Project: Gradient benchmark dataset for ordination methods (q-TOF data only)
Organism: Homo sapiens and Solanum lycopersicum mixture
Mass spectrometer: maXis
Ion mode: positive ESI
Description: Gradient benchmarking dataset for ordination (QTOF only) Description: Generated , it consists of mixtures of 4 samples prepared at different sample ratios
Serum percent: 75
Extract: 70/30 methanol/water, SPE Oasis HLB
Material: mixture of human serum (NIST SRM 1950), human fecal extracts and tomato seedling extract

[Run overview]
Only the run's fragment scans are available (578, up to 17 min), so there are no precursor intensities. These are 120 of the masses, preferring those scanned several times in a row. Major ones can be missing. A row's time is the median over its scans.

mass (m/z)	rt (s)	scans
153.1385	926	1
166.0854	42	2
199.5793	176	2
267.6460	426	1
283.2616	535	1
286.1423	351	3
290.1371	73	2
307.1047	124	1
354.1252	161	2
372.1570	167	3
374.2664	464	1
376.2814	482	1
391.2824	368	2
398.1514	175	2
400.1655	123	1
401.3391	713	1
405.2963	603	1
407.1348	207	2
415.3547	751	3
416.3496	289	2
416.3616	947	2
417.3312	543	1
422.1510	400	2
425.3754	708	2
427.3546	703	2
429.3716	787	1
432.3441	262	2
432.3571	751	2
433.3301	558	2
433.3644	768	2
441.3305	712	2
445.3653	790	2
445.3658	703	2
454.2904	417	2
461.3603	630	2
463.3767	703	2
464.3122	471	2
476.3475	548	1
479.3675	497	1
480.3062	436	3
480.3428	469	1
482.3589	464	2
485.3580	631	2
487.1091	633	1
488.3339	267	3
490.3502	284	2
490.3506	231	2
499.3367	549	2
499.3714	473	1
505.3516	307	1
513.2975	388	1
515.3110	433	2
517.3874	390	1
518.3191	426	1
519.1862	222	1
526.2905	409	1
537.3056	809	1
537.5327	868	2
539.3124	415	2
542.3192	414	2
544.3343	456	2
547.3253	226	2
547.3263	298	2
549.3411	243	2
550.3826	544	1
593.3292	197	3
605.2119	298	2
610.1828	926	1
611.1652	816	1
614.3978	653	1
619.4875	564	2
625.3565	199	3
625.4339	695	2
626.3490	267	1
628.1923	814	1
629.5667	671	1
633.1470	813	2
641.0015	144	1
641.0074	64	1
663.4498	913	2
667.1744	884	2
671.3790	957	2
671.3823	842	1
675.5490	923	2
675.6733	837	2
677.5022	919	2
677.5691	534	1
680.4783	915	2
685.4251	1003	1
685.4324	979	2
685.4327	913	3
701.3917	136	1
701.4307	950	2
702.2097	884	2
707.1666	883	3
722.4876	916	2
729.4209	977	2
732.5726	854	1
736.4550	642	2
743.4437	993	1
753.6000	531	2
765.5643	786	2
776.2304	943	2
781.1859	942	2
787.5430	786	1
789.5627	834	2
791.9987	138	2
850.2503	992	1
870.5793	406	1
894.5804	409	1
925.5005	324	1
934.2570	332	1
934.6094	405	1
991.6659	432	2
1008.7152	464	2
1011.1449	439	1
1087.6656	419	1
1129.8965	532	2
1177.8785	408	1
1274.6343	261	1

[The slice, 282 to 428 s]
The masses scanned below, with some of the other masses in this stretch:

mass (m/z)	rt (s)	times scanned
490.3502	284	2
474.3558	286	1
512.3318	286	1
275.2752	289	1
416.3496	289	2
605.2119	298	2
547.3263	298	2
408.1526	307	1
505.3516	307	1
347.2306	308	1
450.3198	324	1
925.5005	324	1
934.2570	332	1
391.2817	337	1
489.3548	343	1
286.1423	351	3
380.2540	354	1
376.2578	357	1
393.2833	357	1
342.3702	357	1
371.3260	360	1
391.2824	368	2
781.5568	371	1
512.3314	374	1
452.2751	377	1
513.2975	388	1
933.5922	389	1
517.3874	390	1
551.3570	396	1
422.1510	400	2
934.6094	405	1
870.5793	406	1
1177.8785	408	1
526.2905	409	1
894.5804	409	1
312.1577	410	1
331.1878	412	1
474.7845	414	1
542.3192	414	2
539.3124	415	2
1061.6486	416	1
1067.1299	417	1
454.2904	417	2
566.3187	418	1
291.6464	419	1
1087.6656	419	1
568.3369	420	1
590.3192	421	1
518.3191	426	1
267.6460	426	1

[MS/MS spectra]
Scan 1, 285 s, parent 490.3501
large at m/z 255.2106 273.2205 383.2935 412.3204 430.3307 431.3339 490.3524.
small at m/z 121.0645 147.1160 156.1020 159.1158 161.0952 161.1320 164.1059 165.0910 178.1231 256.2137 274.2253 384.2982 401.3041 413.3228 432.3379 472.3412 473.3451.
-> C29H48NO5+; most likely C29H47NO5 as [M+H]+. No structure assigned.
Assigned peaks: 121.0645: C8H9O+ | 147.1160: C11H15+ | 161.0952: C11H13O+ | 161.1320: C12H17+ | 165.0910: C10H13O2+ | 255.2106: C19H27+ | 273.2205: C19H29O+ | 383.2935: C26H39O2+ | 401.3041: C26H41O3+ loss of C3H7NO2 | 412.3204: C27H42NO2+ loss of C2H6O3 | 430.3307: C27H44NO3+ loss of C2H4O2 | 472.3412: C29H46NO4+ loss of H2O | 490.3524: precursor
Candidates for C29H47NO5 [M+H]+, with the chance of each: CC(=O)OC1CC(CO)CNC12OC1CC3C4CCC5CC(O)CCC5(C)C4CCC3(C)C1C2C (in silico), p=0.15 | CC(=O)OC1CCC2(C)C(CCC3C2CCC2(C)C3CC3OC4(NCC(CO)CC4O)C(C)C32)C1 (in silico), p=0.03 | something else, p=0.82

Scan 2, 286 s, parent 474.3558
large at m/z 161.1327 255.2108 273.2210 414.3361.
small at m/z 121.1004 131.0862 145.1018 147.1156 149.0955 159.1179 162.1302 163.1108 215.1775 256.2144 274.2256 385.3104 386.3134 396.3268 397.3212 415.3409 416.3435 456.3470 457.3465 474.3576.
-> The ion is C29H48NO4+.
Assigned peaks: 121.1004: C9H13+ | 147.1156: C11H15+ | 149.0955: C10H13O+ | 161.1327: C12H17+ | 163.1108: C11H15O+ | 255.2108: C19H27+ | 273.2210: C19H29O+ | 385.3104: C26H41O2+ loss of C3H7NO2 | 396.3268: C27H42NO+ loss of C2H6O3 | 414.3361: C27H44NO2+ loss of C2H4O2 | 456.3470: C29H46NO3+ loss of H2O | 474.3576: precursor

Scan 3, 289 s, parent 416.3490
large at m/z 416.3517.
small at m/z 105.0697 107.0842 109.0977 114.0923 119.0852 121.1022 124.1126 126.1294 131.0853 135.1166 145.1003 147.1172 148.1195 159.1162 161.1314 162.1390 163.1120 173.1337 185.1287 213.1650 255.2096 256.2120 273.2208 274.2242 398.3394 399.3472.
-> Level 3: C27H45NO2 | [M+H]+ | Tomatidine or isomer | CC1CCC2(NC1)OC1CC3C4CCC5CC(O)CCC5(C)C4CCC3(C)C1C2C.
Assigned peaks: 107.0842: C8H11+ | 124.1126: C8H14N+ | 135.1166: C10H15+ | 145.1003: C11H13+ | 147.1172: C11H15+ | 159.1162: C12H15+ | 161.1314: C12H17+ | 255.2096: C19H27+ | 273.2208: C19H29O+ | 398.3394: C27H44NO+ loss of H2O | 416.3517: precursor

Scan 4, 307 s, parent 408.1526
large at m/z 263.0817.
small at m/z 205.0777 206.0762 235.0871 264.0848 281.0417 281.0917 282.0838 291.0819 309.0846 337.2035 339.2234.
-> C22H22N3O5+; most likely C22H21N3O5 as [M+H]+. No structure assigned.
Assigned peaks: 206.0762: C6H12N3O5+ | 263.0817: C16H11N2O2+ | 281.0917: C16H13N2O3+ | 309.0846: C17H13N2O4+ loss of C5H9NO
Candidates for C22H21N3O5 [M+H]+, with the chance of each: CC(C)C(NC(=O)c1cc2c([nH]c3ccccc32)c(-c2ccc(CO)o2)n1)C(=O)O (in silico), p=0.23 | something else, p=0.77

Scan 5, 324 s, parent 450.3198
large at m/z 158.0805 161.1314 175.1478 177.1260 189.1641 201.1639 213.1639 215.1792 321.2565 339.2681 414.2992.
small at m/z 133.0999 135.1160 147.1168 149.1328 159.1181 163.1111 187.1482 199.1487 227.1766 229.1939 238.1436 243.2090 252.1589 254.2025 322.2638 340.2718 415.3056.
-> Glycoursodeoxycholic acid, CC(CCC(=O)NCC(=O)O)C1CCC2C3C(O)CC4CC(O)CCC4(C)C3CCC12C or a close isomer (C26H43NO5, [M+H]+).
Assigned peaks: 133.0999: C10H13+ | 135.1160: C10H15+ | 147.1168: C11H15+ | 149.1328: C11H17+ | 158.0805: C7H12NO3+ | 161.1314: C12H17+ | 163.1111: C11H15O+ | 175.1478: C13H19+ | 177.1260: C12H17O+ | 187.1482: C14H19+ | 189.1641: C14H21+ | 201.1639: C15H21+ | 213.1639: C16H21+ | 215.1792: C16H23+ | 229.1939: C17H25+ | 238.1436: C13H20NO3+ | 243.2090: C18H27+ | 252.1589: C14H22NO3+ | 254.2025: C19H26+• | 321.2565: C24H33+ | 322.2638: C24H34+• | 339.2681: C24H35O+ | 414.2992: C26H40NO3+ loss of 2 H2O | 415.3056: C26H41NO3+•
Candidates for C26H43NO5 [M+H]+, with the chance of each: Glycoursodeoxycholic acid, CC(CCC(=O)NCC(=O)O)C1CCC2C3C(O)CC4CC(O)CCC4(C)C3CCC12C, p=0.46 | glycodeoxycholic acid, CC(CCC(=O)NCC(=O)O)C1CCC2C3CCC4CC(O)CCC4(C)C3CC(O)C12C, p=0.03 | something else, p=0.51

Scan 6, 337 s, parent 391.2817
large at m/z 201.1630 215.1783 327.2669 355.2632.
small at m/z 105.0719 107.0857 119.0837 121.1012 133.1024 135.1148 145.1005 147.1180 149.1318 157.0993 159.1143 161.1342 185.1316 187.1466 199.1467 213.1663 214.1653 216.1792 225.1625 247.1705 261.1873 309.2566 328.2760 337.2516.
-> Level 2: 12-Ketolithocholic acid | C24H38O4 | [M+H]+ | CC(CCC(=O)O)C1CCC2C3CCC4CC(O)CCC4(C)C3CC(=O)C12C.
Assigned peaks: 107.0857: C8H11+ | 121.1012: C9H13+ | 145.1005: C11H13+ | 149.1318: C11H17+ | 185.1316: C14H17+ | 187.1466: C14H19+ | 199.1467: C15H19+ | 201.1630: C15H21+ | 215.1783: C16H23+ | 309.2566: C23H33+ | 327.2669: C23H35O+ loss of CH2O2 + H2O | 337.2516: C24H33O+ loss of 3 H2O | 355.2632: C24H35O2+ loss of 2 H2O

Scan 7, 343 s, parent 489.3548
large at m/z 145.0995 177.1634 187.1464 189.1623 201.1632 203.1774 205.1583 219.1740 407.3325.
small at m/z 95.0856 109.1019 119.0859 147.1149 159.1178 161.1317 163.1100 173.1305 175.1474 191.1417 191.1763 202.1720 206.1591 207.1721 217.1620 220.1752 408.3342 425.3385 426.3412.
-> euscaphic acid, CC1CCC2(C(=O)O)CCC3(C)C(=CCC4C5(C)CC(O)C(O)C(C)(C)C5CCC43C)C2C1(C)O or a close isomer (C30H48O5, [M+H]+). Likely class: Prenol lipids.
Assigned peaks: 95.0856: C7H11+ | 119.0859: C9H11+ | 161.1317: C12H17+ | 175.1474: C13H19+ | 177.1634: C13H21+ | 189.1623: C14H21+ | 191.1417: C13H19O+ | 201.1632: C15H21+ | 202.1720: C15H22+• | 205.1583: C14H21O+ | 219.1740: C15H23O+ | 425.3385: C29H45O2+ loss of CH2O2 + H2O
Candidates for C30H48O5 [M+H]+, with the chance of each: euscaphic acid, CC1CCC2(C(=O)O)CCC3(C)C(=CCC4C5(C)CC(O)C(O)C(C)(C)C5CCC43C)C2C1(C)O, p=0.32 | arjunic acid, CC1(C)CCC2(C(=O)O)CCC3(C)C(=CCC4C5(C)CC(O)C(O)C(C)(C)C5CCC43C)C2C1O, p=0.07 | CC(C(=O)O)C1(O)CCC2C3=CCC4C5(C)CC(O)C(O)C(C)(C)C5CCC4(C)C3(C)CCC21C, p=0.04 | CC1(C)CCC2(C(=O)O)CCC3(C)C(=CCC4C5(C)CC(O)C(O)C(C)(C)C5CCC43C)C2(O)C1, p=0.04 | something else, p=0.53

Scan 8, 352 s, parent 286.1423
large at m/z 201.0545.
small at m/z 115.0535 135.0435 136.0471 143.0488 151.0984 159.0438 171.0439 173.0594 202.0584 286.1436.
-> Neutral formula C17H19NO3 ([M+H]+); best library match Piperine, SMILES O=C(C=CC=Cc1ccc2c(c1)OCO2)N1CCCCC1. Regioisomers cannot be ruled out by MS2.
Assigned peaks: 115.0535: C9H7+ | 135.0435: C8H7O2+ | 143.0488: C10H7O+ | 159.0438: C10H7O2+ | 171.0439: C11H7O2+ | 173.0594: C11H9O2+ (*C=CC=Cc1ccc2c(c1)OCO2) | 201.0545: C12H9O3+ (*C(=O)C=CC=Cc1ccc2c(c1)OCO2) | 286.1436: precursor

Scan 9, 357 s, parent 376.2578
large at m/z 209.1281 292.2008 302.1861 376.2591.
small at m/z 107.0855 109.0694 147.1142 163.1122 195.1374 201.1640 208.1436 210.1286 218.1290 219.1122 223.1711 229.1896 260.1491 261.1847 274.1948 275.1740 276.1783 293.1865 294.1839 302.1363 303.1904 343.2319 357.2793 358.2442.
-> The ion is C21H34N3O3+.
Assigned peaks: 107.0855: C8H11+ | 163.1122: C11H15O+ | 195.1374: C12H19O2+ | 201.1640: C15H21+ | 208.1436: C11H18N3O+ | 209.1281: C11H17N2O2+ | 218.1290: C12H16N3O+ | 219.1122: C12H15N2O2+ | 229.1896: C12H25N2O2+ | 261.1847: C17H25O2+ | 275.1740: C16H23N2O2+ | 292.2008: C16H26N3O2+ loss of C5H8O | 293.1865: C16H25N2O3+ loss of C5H9N | 294.1839: C20H24NO+ | 302.1861: C17H24N3O2+ loss of C4H10O | 376.2591: precursor

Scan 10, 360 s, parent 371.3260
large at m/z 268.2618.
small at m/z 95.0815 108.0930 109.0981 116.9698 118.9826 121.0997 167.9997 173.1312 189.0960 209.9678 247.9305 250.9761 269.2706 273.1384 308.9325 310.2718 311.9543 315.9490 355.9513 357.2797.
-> The ion is C21H43N2O3+.
Assigned peaks: 173.1312: C13H17+ | 268.2618: C17H34NO+ | 310.2718: C19H36NO2+ loss of C2H7NO

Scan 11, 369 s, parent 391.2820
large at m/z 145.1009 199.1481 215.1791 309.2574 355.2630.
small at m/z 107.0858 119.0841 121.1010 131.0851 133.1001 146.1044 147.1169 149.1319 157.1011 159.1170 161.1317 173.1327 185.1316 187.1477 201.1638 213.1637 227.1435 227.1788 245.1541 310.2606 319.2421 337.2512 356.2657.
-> [M+H]+ of 12-Ketolithocholic acid (C24H38O4); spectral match. CC(CCC(=O)O)C1CCC2C3CCC4CC(O)CCC4(C)C3CC(=O)C12C.
Assigned peaks: 107.0858: C8H11+ | 121.1010: C9H13+ | 131.0851: C10H11+ | 133.1001: C10H13+ | 145.1009: C11H13+ | 147.1169: C11H15+ | 149.1319: C11H17+ | 157.1011: C12H13+ | 159.1170: C12H15+ | 161.1317: C12H17+ | 173.1327: C13H17+ | 185.1316: C14H17+ | 187.1477: C14H19+ | 199.1481: C15H19+ | 201.1638: C15H21+ | 213.1637: C16H21+ | 215.1791: C16H23+ | 227.1788: C17H23+ | 245.1541: C16H21O2+ | 309.2574: C23H33+ | 319.2421: C24H31+ | 337.2512: C24H33O+ loss of 3 H2O | 355.2630: C24H35O2+ loss of 2 H2O

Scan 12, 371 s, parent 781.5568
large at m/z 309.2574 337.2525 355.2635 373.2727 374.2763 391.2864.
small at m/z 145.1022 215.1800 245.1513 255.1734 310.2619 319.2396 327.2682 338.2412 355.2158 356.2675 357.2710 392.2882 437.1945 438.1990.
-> Comes out with scan 11, and the two masses fit one molecule, C24H38O4, as [M+H]+ there and [2M+H]+ here. That would make the ion C48H77O8+.
Assigned peaks: 309.2574: C23H33+ | 319.2396: C24H31+ | 327.2682: C23H35O+ | 337.2525: C24H33O+ | 355.2635: C24H35O2+ | 373.2727: C24H37O3+

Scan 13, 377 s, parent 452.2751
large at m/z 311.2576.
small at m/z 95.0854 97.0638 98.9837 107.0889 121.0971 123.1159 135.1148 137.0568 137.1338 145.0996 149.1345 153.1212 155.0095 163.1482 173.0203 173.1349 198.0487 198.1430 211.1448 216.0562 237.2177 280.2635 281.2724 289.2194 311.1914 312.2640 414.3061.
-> Fragments are those of a lysophosphatidylethanolamine. Mass fits LPE 16:1, C21H42NO7P, as [M+H]+.
Assigned peaks: 95.0854: C7H11+ | 97.0638: C6H9O+ | 98.9837: H4O4P+ | 155.0095: C3H8O5P+ | 163.1482: C12H19+ | 211.1448: C9H24O3P+ | 280.2635: C18H34NO+ | 311.2576: C19H35O3+

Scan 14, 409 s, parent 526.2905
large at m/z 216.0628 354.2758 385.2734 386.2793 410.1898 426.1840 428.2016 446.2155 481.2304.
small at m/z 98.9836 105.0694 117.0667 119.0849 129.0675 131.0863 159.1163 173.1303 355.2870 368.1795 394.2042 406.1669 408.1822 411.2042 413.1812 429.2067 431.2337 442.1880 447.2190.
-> LPE 22:6, C27H44NO7P, [M+H]+; lysophosphatidylethanolamine by its class-specific fragments. The chain is known only by its carbons and double bonds.
Assigned peaks: 98.9836: H4O4P+ | 105.0694: C8H9+ | 119.0849: C9H11+ | 159.1163: C12H15+ | 216.0628: C5H15NO6P+ | 355.2870: C24H37NO+• | 385.2734: C25H37O3+ | 408.1822: C25H29O3P+• | 429.2067: C24H32NO4P+• | 431.2337: C25H36O4P+

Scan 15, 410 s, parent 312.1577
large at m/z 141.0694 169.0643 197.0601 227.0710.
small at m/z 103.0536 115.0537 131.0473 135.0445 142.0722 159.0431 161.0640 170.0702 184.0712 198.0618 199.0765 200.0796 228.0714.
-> The ion is C19H22NO3+.
Assigned peaks: 103.0536: C8H7+ | 115.0537: C9H7+ | 141.0694: C11H9+ | 169.0643: C12H9O+ | 197.0601: C13H9O2+

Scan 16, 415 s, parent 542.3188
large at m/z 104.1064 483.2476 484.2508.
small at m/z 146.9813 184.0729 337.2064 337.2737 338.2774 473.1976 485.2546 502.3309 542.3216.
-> C26H50NNaO7P+; most likely C26H50NO7P as [M+Na]+. No structure assigned.
Assigned peaks: 104.1064: C5H14NO+ | 146.9813: C2H5NaO4P+ | 337.2737: C21H37O3+ | 483.2476: C23H41NaO7P+ loss of C3H9N | 542.3216: precursor

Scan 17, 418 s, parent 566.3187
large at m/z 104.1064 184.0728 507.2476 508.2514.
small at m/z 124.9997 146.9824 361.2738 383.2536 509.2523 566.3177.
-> [M+Na]+ of LPC 20:4, C28H50NO7P.
Assigned peaks: 104.1064: C5H14NO+ | 507.2476: C25H41NaO7P+ loss of C3H9N | 566.3177: precursor

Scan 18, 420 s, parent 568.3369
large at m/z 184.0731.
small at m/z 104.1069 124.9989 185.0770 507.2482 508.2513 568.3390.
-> Probably LPC 22:6, C30H50NO7P, as [M+H]+.
Assigned peaks: 104.1069: C5H14NO+ | 124.9989: C2H6O4P+ | 184.0731: C5H15NO4P+ | 568.3390: precursor

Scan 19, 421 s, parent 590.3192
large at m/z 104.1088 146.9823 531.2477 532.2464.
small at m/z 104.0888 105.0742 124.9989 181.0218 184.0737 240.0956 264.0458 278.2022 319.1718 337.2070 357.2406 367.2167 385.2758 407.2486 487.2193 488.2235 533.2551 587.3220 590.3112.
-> Appears at about the same time as scan 18, and together they fit one molecule, C30H50NO7P, as [M+H]+ there and [M+Na]+ here. A weak lead: LPC 22:6, C30H50NO7P, [M+Na]+.
Assigned peaks: 146.9823: C2H5NaO4P+ | 385.2758: C28H35N+• | 487.2193: C25H37NaO6P+ | 531.2477: C27H41NaO7P+ loss of C3H9N

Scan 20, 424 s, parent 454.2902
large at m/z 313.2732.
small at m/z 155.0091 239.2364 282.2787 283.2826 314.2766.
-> LPE 16:0, C21H44NO7P, [M+H]+; lysophosphatidylethanolamine by its class-specific fragments.
Assigned peaks: 155.0091: C3H8O5P+ | 282.2787: C18H36NO+ | 313.2732: C19H37O3+

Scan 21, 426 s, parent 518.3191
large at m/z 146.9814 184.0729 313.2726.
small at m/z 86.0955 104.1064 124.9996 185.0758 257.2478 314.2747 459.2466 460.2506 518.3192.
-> The ion is C24H50NNaO7P+.
Assigned peaks: 104.1064: C5H14NO+ | 146.9814: C2H5NaO4P+ | 313.2726: C19H37O3+ | 459.2466: C21H41NaO7P+ loss of C3H9N | 518.3192: precursor

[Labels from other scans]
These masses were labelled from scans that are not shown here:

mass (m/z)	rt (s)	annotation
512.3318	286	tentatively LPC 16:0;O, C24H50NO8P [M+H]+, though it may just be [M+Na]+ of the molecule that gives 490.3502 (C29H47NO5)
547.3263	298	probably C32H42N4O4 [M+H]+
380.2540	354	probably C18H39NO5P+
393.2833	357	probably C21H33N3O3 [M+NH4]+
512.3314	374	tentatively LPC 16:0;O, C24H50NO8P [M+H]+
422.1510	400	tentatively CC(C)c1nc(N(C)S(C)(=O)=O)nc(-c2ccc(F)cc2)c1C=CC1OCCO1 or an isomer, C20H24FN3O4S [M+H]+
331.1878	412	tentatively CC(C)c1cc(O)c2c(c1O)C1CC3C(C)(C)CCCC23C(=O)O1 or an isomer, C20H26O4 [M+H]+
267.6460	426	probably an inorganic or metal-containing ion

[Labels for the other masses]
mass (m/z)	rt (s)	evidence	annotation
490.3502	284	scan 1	probably C29H47NO5 [M+H]+
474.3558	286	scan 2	C29H48NO4+
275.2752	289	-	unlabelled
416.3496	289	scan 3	tentatively Tomatidine or an isomer, C27H45NO2 [M+H]+
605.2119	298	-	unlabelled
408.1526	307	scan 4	probably C22H21N3O5 [M+H]+
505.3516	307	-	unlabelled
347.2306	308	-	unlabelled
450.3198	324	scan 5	Glycoursodeoxycholic acid or an isomer, C26H43NO5 [M+H]+
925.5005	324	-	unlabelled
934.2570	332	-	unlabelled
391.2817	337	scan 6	putatively 12-Ketolithocholic acid, C24H38O4 [M+H]+
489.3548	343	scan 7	euscaphic acid or an isomer, C30H48O5 [M+H]+
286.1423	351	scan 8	putatively Piperine, C17H19NO3 [M+H]+
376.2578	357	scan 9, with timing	probably [M+H]+ of the molecule that gives 393.2833 (C21H33N3O3)
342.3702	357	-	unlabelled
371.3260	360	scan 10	C21H43N2O3+
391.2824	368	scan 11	putatively 12-Ketolithocholic acid, C24H38O4 [M+H]+
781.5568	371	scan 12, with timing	probably [2M+H]+ of the molecule that gives 391.2824 (putatively 12-Ketolithocholic acid)
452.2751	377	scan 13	LPE 16:1, C21H42NO7P [M+H]+
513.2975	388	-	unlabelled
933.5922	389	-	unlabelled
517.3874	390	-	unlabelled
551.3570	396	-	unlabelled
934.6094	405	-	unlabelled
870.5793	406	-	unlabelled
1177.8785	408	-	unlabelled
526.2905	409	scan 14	LPE 22:6, C27H44NO7P [M+H]+
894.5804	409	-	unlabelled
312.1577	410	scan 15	C19H22NO3+
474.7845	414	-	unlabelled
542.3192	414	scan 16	probably C26H50NO7P [M+Na]+
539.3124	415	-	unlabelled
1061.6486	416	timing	probably [2M+Na]+ of the molecule that gives 542.3192 (C26H50NO7P)
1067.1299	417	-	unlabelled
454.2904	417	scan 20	LPE 16:0, C21H44NO7P [M+H]+
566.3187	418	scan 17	LPC 20:4, C28H50NO7P [M+Na]+
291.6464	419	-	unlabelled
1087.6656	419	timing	probably [2M+H]+ of the molecule that gives 566.3187 (LPC 20:4)
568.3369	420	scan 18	likely LPC 22:6, C30H50NO7P [M+H]+
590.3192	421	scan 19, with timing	probably [M+Na]+ of the molecule that gives 568.3369 (likely LPC 22:6)
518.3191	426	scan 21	C24H50NNaO7P+

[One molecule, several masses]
- At 357 s, 2 masses probably come from one molecule, C21H33N3O3: 393.2833 [M+NH4]+ and 376.2578 [M+H]+.
- At 368 s, 2 masses probably come from one molecule, putatively 12-Ketolithocholic acid (C24H38O4): 391.2824 [M+H]+ and 781.5568 [2M+H]+.
- At 414 s, 2 masses probably come from one molecule, C26H50NO7P: 542.3192 [M+Na]+ and 1061.6486 [2M+Na]+.
- At 418 s, 2 masses probably come from one molecule, LPC 20:4 (C28H50NO7P): 566.3187 [M+Na]+ and 1087.6656 [2M+H]+.
- At 420 s, 2 masses probably come from one molecule, likely LPC 22:6 (C30H50NO7P): 568.3369 [M+H]+ and 590.3192 [M+Na]+.